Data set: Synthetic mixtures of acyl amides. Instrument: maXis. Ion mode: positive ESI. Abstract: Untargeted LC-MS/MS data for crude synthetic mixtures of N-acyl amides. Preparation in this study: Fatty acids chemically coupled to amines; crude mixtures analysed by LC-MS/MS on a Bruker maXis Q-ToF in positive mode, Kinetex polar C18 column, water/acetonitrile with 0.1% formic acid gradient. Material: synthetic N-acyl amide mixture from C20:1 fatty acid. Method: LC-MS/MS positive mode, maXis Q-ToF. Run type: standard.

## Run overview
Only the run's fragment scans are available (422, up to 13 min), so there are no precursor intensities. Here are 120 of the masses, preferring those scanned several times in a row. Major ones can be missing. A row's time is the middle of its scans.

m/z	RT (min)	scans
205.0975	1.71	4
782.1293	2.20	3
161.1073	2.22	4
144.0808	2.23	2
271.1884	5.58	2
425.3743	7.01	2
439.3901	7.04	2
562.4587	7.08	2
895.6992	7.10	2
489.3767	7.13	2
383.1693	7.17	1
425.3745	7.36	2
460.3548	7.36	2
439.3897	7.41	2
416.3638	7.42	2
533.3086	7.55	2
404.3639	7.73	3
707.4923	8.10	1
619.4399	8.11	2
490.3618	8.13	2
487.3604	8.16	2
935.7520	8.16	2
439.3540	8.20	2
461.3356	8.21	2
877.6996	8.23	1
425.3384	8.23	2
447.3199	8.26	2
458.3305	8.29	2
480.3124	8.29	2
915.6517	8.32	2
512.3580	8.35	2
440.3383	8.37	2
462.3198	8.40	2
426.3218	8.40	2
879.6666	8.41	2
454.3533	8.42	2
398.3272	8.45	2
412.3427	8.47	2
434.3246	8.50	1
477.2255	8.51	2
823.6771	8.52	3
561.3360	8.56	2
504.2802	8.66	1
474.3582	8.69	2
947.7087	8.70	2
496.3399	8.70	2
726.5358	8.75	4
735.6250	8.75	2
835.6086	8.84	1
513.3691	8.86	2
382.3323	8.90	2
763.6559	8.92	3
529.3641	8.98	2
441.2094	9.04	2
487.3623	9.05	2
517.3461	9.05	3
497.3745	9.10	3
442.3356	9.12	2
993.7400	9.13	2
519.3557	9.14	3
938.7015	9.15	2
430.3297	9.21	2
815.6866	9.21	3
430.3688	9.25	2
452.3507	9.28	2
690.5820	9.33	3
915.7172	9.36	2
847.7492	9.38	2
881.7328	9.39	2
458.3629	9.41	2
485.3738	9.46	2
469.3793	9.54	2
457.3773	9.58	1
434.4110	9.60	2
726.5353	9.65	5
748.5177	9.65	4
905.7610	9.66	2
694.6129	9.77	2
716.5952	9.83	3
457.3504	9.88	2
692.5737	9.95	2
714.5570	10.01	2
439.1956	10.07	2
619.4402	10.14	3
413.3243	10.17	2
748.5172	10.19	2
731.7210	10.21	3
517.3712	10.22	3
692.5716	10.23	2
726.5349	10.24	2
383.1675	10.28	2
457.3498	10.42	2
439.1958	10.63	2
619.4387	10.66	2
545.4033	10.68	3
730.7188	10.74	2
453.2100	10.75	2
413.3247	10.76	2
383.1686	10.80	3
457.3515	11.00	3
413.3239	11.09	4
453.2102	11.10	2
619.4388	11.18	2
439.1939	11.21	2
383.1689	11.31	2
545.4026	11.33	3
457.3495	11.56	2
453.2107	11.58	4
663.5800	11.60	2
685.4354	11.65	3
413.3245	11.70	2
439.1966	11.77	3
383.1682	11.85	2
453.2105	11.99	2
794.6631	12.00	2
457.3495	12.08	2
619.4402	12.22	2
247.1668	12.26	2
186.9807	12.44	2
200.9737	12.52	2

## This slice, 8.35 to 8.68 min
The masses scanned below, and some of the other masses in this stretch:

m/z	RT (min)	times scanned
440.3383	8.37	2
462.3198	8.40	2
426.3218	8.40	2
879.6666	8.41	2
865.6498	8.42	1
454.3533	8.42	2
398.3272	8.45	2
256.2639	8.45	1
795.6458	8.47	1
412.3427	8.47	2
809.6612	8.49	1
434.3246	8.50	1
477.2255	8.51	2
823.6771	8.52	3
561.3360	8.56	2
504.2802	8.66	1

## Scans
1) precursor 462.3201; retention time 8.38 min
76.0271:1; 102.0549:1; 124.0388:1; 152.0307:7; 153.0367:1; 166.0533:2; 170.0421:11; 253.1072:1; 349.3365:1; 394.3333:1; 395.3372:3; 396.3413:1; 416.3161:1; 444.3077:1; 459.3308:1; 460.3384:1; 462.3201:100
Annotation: Assigned product ions: 444.3077 C25H43NNaO4+, 170.0421 C5H9NNaO4+, 124.0388 C6H6NO2+, 102.0549 C4H8NO2+. Ion C25H45NNaO5+, likely [M+Na]+ of C25H45NO5; structure open.

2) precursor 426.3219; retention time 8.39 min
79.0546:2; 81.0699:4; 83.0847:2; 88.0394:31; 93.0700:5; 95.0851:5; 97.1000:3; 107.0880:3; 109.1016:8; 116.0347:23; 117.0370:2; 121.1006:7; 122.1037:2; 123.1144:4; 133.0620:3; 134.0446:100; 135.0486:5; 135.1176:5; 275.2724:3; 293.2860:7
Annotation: Fragments: 134.0446 C4H8NO4+, 116.0347 C4H6NO3+, 88.0394 C3H6NO2+. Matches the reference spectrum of FA 20:1 amide of aspartic acid: C24H43NO5, ion [M+H]+. Compound class: N-acyl amide.

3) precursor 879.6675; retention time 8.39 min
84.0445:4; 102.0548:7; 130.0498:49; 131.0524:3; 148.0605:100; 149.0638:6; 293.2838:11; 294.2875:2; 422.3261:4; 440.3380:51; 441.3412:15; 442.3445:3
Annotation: Comes out with scan 1, and together they fit one molecule, C25H45NO5, as [M+Na]+ there and [2M+H]+ here. The ion is then C50H91N2O10+.

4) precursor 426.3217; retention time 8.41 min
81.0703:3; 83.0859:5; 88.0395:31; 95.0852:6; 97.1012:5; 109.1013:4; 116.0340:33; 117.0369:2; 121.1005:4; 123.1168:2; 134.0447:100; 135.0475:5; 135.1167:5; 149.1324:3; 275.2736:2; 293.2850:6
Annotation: Assigned ions: 134.0447 C4H8NO4+, 116.0340 C4H6NO3+. Lipid FA 20:1 amide of aspartic acid (C24H43NO5, [M+H]+), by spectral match. Class: N-acyl amide.

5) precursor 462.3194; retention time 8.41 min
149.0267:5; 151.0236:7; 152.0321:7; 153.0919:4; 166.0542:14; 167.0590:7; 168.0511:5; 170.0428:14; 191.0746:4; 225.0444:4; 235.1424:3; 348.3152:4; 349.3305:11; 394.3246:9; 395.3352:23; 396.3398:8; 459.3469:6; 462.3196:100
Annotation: Ion formula probably C25H45NNaO5+. This scan alone may not settle the call.

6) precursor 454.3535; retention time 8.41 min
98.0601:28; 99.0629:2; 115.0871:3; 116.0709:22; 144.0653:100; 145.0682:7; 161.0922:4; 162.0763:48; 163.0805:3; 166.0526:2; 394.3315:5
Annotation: Ion formula C26H48NO5+; adduct and structure open.

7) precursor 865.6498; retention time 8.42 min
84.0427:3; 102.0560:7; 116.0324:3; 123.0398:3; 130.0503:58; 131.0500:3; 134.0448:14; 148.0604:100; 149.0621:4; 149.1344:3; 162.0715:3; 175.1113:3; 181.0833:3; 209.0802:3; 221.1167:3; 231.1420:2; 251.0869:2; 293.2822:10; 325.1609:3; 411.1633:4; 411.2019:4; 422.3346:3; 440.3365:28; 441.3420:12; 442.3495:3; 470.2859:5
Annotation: Fragments with one fitting formula: 148.0604 C5H10NO4+, 130.0503 C5H8NO3+. Formula: undetermined. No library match.

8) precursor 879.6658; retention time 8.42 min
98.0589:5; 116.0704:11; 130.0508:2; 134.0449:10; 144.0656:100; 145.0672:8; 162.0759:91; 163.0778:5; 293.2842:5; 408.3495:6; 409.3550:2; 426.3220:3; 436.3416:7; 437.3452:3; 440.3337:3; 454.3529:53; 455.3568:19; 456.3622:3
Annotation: Comes out with scan 1, and the two masses fit one molecule, C25H45NO5, as [M+Na]+ there and [2M+H]+ here. Without that clue: Fragments with one fitting formula: 144.0656 C6H10NO3+, 116.0704 C5H10NO2+. Formula: undetermined. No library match.

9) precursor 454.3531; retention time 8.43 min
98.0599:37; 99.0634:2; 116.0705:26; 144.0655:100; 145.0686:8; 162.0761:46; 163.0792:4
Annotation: Assigned product ions: 162.0761 C6H12NO4+, 144.0655 C6H10NO3+. Ion formula C26H48NO5+; adduct and structure open.

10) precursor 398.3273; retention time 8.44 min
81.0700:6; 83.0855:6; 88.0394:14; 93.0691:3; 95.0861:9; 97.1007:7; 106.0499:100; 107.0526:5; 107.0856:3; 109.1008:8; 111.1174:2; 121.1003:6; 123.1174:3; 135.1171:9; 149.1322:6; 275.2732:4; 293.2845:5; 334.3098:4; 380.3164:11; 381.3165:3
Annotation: Fragments: 380.3164 C23H42NO3+, 106.0499 C3H8NO3+, 88.0394 C3H6NO2+. Ion formula C23H44NO4+; adduct and structure open. Likely class: Carboxylic acids and derivatives.

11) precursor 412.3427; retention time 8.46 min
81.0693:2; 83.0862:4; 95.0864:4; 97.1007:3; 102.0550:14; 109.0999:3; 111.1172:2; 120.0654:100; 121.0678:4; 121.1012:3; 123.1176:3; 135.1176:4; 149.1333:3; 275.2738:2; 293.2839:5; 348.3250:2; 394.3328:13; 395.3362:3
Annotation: Peaks explained: 394.3328 C24H44NO3+, 293.2839 C20H37O+, 120.0654 C4H10NO3+, 102.0550 C4H8NO2+. Ion formula C24H46NO4+; adduct and structure open. Likely class: Carboxylic acids and derivatives.

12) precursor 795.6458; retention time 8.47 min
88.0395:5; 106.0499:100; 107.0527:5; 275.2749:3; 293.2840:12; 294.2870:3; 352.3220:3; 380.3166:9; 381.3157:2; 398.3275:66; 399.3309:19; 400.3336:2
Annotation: Possibly a dimer of the ion at 398.3275. Fragments with one fitting formula: 106.0499 C3H8NO3+, 88.0395 C3H6NO2+. Formula: undetermined. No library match.

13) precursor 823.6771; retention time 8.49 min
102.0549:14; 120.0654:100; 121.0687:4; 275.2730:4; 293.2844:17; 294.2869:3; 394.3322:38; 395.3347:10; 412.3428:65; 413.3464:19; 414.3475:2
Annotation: Assigned product ions: 412.3428 C24H46NO4+, 394.3322 C24H44NO3+, 293.2844 C20H37O+, 120.0654 C4H10NO3+. Ion formula probably C48H91N2O8+. Likely class: Carboxylic acids and derivatives.

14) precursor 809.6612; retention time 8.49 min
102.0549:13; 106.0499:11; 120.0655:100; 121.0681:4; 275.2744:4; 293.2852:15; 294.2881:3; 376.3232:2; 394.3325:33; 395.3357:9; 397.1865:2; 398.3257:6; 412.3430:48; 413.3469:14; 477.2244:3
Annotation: Fragments with one fitting formula: 120.0655 C4H10NO3+, 106.0499 C3H8NO3+, 102.0549 C4H8NO2+. Formula: undetermined. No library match.

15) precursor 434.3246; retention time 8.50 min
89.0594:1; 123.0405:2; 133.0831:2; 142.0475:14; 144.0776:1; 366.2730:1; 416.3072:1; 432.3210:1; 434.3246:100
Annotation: Ion formula probably C24H45NNaO4+. Another ion of the same compound would help confirm this.

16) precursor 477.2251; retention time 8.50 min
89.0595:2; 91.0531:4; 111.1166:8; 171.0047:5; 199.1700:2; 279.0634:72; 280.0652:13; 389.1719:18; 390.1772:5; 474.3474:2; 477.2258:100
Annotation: [M+Na]+ of C27H34O6; a weak lead is CC(C)C(=O)OCC(C)(C)C(OC(=O)c1ccccc1C(=O)OCc1ccccc1)C(C)C or something close to it. Likely class: Benzene and substituted derivatives.

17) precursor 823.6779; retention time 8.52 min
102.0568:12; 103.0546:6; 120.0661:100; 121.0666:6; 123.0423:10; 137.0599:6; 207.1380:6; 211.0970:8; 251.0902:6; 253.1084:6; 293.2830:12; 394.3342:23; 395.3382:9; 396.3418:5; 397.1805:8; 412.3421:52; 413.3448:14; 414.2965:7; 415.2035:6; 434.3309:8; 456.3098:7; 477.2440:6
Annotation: Ion formula probably C48H91N2O8+. Likely class: Carboxylic acids and derivatives.

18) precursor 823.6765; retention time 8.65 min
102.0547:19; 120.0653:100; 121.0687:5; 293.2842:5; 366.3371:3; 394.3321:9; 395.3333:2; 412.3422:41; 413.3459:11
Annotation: Fragment formulas: 412.3422 C24H46NO4+, 120.0653 C4H10NO3+. Ion formula probably C48H91N2O8+. Likely class: Carboxylic acids and derivatives.

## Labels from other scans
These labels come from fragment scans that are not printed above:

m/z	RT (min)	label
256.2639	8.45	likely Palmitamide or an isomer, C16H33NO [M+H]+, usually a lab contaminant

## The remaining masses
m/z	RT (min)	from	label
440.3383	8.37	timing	probably [M+H]+ of the molecule that gives 462.3198 (C25H45NO5)
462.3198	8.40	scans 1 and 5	probably C25H45NO5 [M+Na]+
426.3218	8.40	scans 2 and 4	putatively FA 20:1 amide of aspartic acid, C24H43NO5 [M+H]+
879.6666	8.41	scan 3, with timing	probably [2M+H]+ of the molecule that gives 462.3198 (C25H45NO5)
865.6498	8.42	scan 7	unlabelled
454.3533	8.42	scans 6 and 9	C26H48NO5+
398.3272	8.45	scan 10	C23H44NO4+
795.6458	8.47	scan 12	unlabelled
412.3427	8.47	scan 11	C24H46NO4+
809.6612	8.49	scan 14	unlabelled
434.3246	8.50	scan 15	tentatively C24H45NNaO4+
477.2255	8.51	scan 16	tentatively CC(C)C(=O)OCC(C)(C)C(OC(=O)c1ccccc1C(=O)OCc1ccccc1)C(C)C or an isomer, C27H34O6 [M+Na]+, usually a lab contaminant
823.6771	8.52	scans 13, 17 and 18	tentatively C48H91N2O8+
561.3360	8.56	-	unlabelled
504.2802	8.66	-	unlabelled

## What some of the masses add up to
- At 8.40 min, 3 masses probably come from one molecule, C25H45NO5: 462.3198 [M+Na]+, 440.3383 [M+H]+ and 879.6666 [2M+H]+.